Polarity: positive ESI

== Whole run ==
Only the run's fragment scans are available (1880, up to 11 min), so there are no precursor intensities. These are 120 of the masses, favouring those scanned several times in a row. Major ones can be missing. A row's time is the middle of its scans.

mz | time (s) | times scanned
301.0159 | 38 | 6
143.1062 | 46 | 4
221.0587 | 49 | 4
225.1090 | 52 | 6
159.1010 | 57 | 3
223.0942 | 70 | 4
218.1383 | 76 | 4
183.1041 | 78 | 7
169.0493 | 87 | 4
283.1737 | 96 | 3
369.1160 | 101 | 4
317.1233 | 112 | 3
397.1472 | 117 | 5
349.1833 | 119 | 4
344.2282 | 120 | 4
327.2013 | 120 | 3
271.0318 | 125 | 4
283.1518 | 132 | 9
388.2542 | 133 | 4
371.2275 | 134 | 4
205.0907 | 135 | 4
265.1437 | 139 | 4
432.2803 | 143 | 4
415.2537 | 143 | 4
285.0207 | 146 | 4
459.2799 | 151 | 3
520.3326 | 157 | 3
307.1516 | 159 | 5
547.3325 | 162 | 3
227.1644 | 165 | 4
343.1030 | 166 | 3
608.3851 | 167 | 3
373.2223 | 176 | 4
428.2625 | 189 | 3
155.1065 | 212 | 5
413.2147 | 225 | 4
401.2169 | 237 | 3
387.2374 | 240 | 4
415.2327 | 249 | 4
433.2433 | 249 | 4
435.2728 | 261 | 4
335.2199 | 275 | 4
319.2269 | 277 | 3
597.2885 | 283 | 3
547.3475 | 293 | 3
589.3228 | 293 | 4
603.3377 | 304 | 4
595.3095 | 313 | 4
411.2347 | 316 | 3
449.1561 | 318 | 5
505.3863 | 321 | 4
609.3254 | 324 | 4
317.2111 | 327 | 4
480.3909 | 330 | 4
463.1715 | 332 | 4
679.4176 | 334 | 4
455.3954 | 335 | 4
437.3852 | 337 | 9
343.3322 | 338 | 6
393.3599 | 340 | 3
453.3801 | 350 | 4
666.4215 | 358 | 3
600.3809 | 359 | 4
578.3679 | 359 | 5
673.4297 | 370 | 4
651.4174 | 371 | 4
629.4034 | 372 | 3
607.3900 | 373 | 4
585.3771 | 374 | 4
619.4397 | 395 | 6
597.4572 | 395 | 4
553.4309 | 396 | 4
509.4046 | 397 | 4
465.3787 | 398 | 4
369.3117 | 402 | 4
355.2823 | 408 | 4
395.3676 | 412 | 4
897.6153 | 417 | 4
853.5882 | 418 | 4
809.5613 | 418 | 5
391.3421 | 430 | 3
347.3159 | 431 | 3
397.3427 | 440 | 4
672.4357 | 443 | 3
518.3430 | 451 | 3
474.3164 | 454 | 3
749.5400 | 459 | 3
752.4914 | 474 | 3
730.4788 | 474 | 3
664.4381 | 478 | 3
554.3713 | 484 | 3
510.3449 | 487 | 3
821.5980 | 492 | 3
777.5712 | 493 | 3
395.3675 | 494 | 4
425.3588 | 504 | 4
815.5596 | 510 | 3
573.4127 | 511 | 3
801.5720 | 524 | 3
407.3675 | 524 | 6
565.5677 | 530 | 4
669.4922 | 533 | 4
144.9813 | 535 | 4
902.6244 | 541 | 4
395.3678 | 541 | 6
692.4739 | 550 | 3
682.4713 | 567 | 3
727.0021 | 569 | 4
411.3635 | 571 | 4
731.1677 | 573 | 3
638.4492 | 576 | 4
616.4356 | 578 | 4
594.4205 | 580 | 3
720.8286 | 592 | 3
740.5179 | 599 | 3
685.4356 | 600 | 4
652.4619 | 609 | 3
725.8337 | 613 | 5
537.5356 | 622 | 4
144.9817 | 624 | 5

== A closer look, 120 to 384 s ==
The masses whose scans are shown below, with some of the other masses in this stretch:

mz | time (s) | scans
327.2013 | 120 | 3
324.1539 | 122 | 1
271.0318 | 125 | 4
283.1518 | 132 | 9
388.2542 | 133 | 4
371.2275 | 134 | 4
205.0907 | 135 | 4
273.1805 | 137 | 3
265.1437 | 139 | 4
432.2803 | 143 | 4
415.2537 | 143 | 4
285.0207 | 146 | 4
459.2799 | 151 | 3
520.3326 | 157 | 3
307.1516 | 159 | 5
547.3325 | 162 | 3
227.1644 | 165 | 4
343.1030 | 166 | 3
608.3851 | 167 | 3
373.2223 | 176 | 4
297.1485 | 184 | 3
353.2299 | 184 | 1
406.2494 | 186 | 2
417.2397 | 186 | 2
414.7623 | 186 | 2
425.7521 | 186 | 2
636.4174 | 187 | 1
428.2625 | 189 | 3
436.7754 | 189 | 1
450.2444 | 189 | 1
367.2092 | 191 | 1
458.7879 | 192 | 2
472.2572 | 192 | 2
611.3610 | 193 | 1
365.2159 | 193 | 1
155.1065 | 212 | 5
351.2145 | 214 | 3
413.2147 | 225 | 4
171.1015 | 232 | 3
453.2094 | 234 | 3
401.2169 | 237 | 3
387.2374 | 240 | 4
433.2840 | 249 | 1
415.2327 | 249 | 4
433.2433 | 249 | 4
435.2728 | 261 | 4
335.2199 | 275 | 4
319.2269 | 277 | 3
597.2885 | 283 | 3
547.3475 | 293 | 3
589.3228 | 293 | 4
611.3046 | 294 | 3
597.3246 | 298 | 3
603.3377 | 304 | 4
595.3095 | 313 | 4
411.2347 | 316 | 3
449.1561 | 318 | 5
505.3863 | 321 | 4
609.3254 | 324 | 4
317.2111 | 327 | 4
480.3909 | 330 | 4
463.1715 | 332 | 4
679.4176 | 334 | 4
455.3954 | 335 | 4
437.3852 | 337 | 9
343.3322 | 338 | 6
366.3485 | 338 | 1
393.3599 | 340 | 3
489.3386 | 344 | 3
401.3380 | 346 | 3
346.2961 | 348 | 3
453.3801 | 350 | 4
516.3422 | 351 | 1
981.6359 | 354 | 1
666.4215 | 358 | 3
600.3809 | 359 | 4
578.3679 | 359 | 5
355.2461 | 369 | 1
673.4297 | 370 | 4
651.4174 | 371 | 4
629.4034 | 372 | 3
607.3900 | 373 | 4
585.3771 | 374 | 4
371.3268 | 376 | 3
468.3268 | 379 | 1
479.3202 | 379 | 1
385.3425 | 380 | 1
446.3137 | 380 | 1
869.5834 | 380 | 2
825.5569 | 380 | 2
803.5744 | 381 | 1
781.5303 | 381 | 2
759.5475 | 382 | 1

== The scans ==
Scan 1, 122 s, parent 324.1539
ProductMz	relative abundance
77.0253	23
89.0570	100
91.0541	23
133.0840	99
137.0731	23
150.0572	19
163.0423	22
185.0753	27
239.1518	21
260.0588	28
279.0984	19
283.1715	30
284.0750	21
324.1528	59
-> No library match. Formula: undetermined. Small ions: 91.0541 C7H7+. Possible markers: 91.0541 (benzyl or tropylium).

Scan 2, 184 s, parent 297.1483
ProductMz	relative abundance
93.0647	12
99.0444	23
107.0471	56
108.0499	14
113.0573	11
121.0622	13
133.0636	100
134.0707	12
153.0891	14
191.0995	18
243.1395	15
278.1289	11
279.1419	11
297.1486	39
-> Ion formula probably C19H21O3+.

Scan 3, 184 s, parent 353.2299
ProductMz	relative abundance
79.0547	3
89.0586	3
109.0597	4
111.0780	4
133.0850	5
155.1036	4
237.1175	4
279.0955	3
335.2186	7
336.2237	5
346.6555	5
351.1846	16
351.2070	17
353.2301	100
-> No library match. Formula: undetermined. Losses from the precursor: H2O to 335.2186. Small ions: 79.0547 C6H7+.

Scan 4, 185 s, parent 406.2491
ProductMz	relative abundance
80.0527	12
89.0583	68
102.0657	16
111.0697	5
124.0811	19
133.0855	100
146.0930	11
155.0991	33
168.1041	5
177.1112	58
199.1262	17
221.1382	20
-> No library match. Formula: undetermined. Small ions: 133.0855 C6H13O3+, 102.0657 C3H8N3O+. Possible markers: 133.0855 (polyethylene glycol unit).

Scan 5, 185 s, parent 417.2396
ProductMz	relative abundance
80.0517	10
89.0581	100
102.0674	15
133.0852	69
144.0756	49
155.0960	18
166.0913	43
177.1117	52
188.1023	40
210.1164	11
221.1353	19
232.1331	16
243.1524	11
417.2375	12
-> Likely magnesium adduct ion: MgC13H37N4O9+. (p = 0.59)

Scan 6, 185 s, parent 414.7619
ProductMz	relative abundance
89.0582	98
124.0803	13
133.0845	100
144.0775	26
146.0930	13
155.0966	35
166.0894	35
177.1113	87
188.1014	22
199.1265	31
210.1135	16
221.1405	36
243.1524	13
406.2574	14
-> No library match. Formula: undetermined.

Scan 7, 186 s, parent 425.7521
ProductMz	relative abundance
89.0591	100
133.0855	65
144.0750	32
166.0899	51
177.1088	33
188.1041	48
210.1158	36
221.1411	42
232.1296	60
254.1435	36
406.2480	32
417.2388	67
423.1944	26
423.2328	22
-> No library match. Formula: undetermined. Small ions: 133.0855 C6H13O3+, 89.0591 C4H9O2+. Possible markers: 133.0855 (polyethylene glycol unit), 89.0591 (polyethylene glycol unit).

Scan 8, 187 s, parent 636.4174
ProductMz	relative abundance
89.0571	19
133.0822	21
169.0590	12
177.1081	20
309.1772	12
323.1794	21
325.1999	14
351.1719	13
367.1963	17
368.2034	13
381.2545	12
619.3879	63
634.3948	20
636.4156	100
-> Ion formula probably C28H62NO14+. A better scan would help confirm this.

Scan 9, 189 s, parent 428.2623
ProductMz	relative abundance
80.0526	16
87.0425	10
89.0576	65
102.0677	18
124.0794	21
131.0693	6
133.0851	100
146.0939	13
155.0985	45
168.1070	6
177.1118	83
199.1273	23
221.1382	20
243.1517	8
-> Ion formula probably C22H38NO7+. A better scan would help confirm this. (p = 0.80).
Peak formulas, by exact mass: 131.0693 C6H11O3+; 133.0851 C6H13O3+; 177.1118 C8H17O4+; 221.1382 C10H21O5+

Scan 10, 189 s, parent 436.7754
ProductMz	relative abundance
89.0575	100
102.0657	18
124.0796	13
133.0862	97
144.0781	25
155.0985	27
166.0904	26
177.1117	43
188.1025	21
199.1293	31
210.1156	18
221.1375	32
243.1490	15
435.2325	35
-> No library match. Formula: undetermined. Small ions: 133.0862 C6H13O3+, 102.0657 C3H8N3O+. Possible markers: 133.0862 (polyethylene glycol unit).

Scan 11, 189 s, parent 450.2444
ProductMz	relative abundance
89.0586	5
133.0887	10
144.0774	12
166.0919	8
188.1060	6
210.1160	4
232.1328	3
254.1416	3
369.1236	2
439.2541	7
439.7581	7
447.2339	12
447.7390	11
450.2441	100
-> Ion formula probably C22H37NNaO7+. Another ion of the same compound would help confirm this.

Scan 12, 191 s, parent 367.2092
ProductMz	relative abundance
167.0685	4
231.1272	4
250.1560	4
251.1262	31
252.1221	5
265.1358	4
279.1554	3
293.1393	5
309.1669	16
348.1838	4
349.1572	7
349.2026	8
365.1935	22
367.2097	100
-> Ion formula probably C18H32NaO6+.

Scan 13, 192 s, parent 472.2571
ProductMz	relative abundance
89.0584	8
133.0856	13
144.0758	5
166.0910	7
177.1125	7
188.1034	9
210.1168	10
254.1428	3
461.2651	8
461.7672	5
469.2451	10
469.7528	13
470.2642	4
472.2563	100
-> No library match. Formula: undetermined. Small ions: 144.0758 C5H10N3O2+, 133.0856 C6H13O3+. Possible markers: 133.0856 (polyethylene glycol unit).

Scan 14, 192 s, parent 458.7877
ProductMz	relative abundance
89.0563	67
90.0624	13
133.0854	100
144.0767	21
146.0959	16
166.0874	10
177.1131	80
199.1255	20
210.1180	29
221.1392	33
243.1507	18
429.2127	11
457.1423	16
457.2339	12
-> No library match. Formula: undetermined. Small ions: 146.0959 C10H12N+.

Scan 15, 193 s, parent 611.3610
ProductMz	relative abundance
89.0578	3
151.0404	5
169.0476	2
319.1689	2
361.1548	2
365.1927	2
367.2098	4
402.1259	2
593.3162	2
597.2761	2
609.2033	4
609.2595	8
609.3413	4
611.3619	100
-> Ion formula probably C27H56NaO13+. Another ion of the same compound would help confirm this.

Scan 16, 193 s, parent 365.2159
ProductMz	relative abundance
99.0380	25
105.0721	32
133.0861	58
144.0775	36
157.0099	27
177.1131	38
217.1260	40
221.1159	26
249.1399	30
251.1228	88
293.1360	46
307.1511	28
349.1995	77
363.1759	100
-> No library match. Formula: undetermined. Small ions: 133.0861 C6H13O3+. Possible markers: 133.0861 (polyethylene glycol unit).

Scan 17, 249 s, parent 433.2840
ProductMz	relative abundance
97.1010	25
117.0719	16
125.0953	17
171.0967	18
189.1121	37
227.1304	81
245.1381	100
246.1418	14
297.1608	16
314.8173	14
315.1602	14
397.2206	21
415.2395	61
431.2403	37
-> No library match. Formula: undetermined. Small ions: 97.1010 C7H13+.

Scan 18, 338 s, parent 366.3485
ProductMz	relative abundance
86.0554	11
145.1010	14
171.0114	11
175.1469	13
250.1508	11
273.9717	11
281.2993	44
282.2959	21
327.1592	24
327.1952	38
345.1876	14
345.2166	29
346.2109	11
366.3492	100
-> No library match. Formula: undetermined. Small ions: 145.1010 C11H13+.

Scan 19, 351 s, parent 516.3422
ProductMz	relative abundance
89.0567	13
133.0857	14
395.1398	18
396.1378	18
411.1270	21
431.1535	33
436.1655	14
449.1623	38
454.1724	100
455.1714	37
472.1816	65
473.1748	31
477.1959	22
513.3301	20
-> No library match. Formula: undetermined. Small ions: 133.0857 C6H13O3+.

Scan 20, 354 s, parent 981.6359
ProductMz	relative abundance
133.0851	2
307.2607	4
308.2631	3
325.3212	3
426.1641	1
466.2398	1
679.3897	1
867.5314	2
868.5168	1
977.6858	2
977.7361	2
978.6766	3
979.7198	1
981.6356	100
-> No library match. Formula: undetermined.

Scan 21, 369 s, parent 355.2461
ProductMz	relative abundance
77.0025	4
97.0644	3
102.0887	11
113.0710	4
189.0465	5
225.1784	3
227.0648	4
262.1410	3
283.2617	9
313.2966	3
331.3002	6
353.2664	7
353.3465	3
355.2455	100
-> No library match. Formula: undetermined. Small ions: 113.0710 C5H9N2O+.

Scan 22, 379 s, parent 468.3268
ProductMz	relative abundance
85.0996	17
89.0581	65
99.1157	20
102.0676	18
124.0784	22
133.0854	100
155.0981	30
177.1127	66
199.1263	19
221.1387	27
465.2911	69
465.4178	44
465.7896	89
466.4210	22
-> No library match. Formula: undetermined.

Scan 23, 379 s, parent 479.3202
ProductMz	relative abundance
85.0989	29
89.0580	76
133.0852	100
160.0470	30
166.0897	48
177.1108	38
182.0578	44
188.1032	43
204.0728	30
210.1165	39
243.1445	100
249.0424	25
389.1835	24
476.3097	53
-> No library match. Formula: undetermined.

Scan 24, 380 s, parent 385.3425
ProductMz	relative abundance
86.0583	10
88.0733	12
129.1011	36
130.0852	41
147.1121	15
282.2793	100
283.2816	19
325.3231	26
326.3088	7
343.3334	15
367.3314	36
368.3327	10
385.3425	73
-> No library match. Formula: undetermined. Losses from the precursor: H2O to 367.3314. Small ions: 147.1121 C6H15N2O2+.

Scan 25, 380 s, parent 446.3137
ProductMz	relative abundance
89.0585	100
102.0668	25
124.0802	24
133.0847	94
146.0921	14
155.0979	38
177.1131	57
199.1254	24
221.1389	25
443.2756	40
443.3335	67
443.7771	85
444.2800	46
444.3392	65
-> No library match. Formula: undetermined. Small ions: 146.0921 C5H12N3O2+.

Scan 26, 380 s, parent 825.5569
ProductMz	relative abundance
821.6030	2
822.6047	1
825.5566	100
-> Ion formula probably C40H82NaO15+. Another ion of the same compound would help confirm this.

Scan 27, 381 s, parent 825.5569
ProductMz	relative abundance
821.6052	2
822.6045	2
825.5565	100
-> Ion formula probably C40H82NaO15+. Another ion of the same compound would help confirm this.

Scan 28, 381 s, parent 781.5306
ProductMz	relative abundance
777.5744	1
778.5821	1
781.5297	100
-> Ion formula probably C38H78NaO14+. Another ion of the same compound would help confirm this.

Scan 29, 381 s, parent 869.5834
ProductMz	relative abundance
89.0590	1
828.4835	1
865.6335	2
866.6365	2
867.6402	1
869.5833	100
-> Ion formula probably C42H86NaO16+. Another ion of the same compound would help confirm this.

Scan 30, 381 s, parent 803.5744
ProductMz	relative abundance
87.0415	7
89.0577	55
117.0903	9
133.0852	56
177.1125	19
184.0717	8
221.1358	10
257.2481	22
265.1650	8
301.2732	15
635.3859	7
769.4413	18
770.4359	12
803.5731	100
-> C40H83O15+; most likely C40H82O15 as [M+H]+. No structure assigned. A better scan would help confirm this. (p = 0.72).
Chance of each structure for C40H82O15 [M+H]+: 28% CCCCCCCCCCCCOCCOCCOCCOCCOCCOCCOCCOCCOCCOCCOCCOCCOCCOCCO; 72% not listed
Peak formulas, by exact mass: 117.0903 C6H13O2+; 133.0852 C6H13O3+; 177.1125 C8H17O4+; 257.2481 C16H33O2+; 265.1650 C12H25O6+; 301.2732 C18H37O3+; 635.3859 C28H59O15+; 803.5731 precursor

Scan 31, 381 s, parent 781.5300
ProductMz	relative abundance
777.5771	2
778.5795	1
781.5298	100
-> Ion formula probably C38H78NaO14+. Another ion of the same compound would help confirm this.

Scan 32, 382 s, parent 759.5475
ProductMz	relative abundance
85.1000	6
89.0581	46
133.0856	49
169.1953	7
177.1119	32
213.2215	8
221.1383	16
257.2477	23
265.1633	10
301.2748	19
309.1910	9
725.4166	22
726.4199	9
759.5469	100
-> [M+H]+ of C38H78O14; a weak lead is CCCCCCCCCCCCOCCOCCOCCOCCOCCOCCOCCOCCOCCOCCOCCOCCOCCO or something close to it. (p = 0.51). Class: Organooxygen compounds.
Chance of each structure for C38H78O14 [M+H]+: 38% CCCCCCCCCCCCOCCOCCOCCOCCOCCOCCOCCOCCOCCOCCOCCOCCOCCO; 62% not listed
Peak formulas, by exact mass: 85.1000 C6H13+; 133.0856 C6H13O3+; 169.1953 C12H25+; 177.1119 C8H17O4+; 213.2215 C14H29O+; 221.1383 C10H21O5+; 257.2477 C16H33O2+; 265.1633 C12H25O6+; 309.1910 C14H29O7+; 759.5469 precursor

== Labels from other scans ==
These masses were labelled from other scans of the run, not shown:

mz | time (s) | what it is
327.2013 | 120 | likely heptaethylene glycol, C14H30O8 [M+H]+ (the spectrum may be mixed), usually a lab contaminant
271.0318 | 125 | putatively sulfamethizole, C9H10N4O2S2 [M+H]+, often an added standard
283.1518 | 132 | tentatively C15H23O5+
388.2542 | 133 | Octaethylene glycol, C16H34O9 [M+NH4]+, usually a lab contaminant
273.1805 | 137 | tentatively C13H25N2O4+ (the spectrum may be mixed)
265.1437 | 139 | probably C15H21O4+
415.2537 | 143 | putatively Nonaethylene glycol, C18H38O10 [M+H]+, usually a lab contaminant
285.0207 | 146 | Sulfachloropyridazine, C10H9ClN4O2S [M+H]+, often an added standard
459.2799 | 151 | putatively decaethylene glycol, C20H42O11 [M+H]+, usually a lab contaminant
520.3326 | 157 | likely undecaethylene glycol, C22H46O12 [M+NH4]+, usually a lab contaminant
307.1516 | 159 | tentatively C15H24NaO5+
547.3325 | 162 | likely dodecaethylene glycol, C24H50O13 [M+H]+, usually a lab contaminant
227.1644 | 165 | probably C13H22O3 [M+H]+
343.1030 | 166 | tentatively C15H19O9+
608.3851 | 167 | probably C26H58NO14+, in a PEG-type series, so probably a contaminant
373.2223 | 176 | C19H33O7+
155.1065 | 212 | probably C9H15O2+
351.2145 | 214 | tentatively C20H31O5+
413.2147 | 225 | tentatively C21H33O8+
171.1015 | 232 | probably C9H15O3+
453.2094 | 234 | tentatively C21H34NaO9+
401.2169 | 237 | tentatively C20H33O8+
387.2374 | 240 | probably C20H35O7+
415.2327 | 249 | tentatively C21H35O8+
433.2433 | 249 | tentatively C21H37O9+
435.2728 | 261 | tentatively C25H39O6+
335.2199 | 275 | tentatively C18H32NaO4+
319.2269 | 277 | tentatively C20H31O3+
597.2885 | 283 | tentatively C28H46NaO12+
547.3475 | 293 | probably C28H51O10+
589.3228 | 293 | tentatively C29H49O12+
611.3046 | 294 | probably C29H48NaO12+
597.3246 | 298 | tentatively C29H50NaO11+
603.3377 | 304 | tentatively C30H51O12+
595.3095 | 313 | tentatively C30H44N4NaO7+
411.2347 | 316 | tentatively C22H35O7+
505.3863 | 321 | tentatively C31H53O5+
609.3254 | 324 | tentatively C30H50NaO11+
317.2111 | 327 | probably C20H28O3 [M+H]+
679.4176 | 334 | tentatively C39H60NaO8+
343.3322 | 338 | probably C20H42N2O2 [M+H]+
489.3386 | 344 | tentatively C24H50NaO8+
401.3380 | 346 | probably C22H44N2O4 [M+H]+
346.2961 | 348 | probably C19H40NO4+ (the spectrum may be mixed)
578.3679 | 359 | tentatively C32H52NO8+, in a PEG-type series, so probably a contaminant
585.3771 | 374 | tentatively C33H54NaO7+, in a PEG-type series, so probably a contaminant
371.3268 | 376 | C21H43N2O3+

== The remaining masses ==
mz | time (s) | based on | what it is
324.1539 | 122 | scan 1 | no label
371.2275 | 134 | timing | probably [M+H]+ of the molecule that gives 388.2542 (Octaethylene glycol), usually a lab contaminant
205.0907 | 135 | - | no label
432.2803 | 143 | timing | probably [M+NH4]+ of the molecule that gives 415.2537 (putatively Nonaethylene glycol), usually a lab contaminant
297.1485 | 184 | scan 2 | tentatively C19H21O3+
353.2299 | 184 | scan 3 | no label
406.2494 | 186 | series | likely a PEG-type polymer or detergent, in a series 44.026 Da apart in neutral mass
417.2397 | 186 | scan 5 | probably a magnesium adduct ion, in a PEG-type series, so probably a contaminant
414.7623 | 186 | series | likely a PEG-type polymer or detergent, in a series 44.026 Da apart in neutral mass
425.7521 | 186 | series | likely a PEG-type polymer or detergent, in a series 44.026 Da apart in neutral mass
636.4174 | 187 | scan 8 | tentatively C28H62NO14+
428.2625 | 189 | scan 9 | tentatively C22H38NO7+, in a PEG-type series, so probably a contaminant
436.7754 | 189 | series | likely a PEG-type polymer or detergent, in a series 44.026 Da apart in neutral mass
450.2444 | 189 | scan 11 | tentatively C22H37NNaO7+, in a PEG-type series, so probably a contaminant
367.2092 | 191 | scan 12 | tentatively C18H32NaO6+
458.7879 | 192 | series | likely a PEG-type polymer or detergent, in a series 44.026 Da apart in neutral mass
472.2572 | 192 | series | likely a PEG-type polymer or detergent, in a series 44.026 Da apart in neutral mass
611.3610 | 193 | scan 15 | tentatively C27H56NaO13+
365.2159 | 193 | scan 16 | no label
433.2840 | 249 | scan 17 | no label
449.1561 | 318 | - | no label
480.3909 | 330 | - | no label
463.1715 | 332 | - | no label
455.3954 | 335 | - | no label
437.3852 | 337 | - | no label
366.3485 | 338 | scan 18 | no label
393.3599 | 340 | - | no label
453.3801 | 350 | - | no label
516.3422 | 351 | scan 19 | no label
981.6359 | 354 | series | likely a PEG-type polymer or detergent, in a series 44.026 Da apart in neutral mass
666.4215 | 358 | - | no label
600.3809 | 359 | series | likely a PEG-type polymer or detergent, in a series 44.026 Da apart in neutral mass
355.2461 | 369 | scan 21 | no label
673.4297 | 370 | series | likely a PEG-type polymer or detergent, in a series 44.026 Da apart in neutral mass
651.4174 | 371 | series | likely a PEG-type polymer or detergent, in a series 44.026 Da apart in neutral mass
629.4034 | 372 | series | likely a PEG-type polymer or detergent, in a series 44.026 Da apart in neutral mass
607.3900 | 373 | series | likely a PEG-type polymer or detergent, in a series 44.026 Da apart in neutral mass
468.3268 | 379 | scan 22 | no label
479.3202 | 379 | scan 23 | no label
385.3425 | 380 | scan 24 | no label
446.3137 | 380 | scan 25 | no label
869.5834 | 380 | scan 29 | tentatively C42H86NaO16+, in a PEG-type series, so probably a contaminant
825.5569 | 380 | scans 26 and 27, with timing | probably [M+Na]+ of the molecule that gives 803.5744 (C40H82O15), in a PEG-type series, so probably a contaminant
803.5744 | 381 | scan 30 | probably C40H82O15 [M+H]+, in a PEG-type series, so probably a contaminant
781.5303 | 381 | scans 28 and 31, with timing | probably [M+Na]+ of the molecule that gives 759.5475 (C38H78O14), usually a lab contaminant
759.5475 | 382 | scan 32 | tentatively CCCCCCCCCCCCOCCOCCOCCOCCOCCOCCOCCOCCOCCOCCOCCOCCOCCO or an isomer, C38H78O14 [M+H]+, usually a lab contaminant

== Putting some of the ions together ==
- At 133 s, 2 masses probably come from one molecule, Octaethylene glycol (C16H34O9), usually a lab contaminant: 388.2542 [M+NH4]+ and 371.2275 [M+H]+.
- At 143 s, 2 masses probably come from one molecule, putatively Nonaethylene glycol (C18H38O10), usually a lab contaminant: 415.2537 [M+H]+ and 432.2803 [M+NH4]+.
- At 381 s, 2 masses probably come from one molecule, C40H82O15, in a PEG-type series, so probably a contaminant: 803.5744 [M+H]+ and 825.5569 [M+Na]+.
- At 382 s, 2 masses probably come from one molecule, tentatively CCCCCCCCCCCCOCCOCCOCCOCCOCCOCCOCCOCCOCCOCCOCCOCCOCCO or an isomer (C38H78O14), usually a lab contaminant: 759.5475 [M+H]+ and 781.5303 [M+Na]+.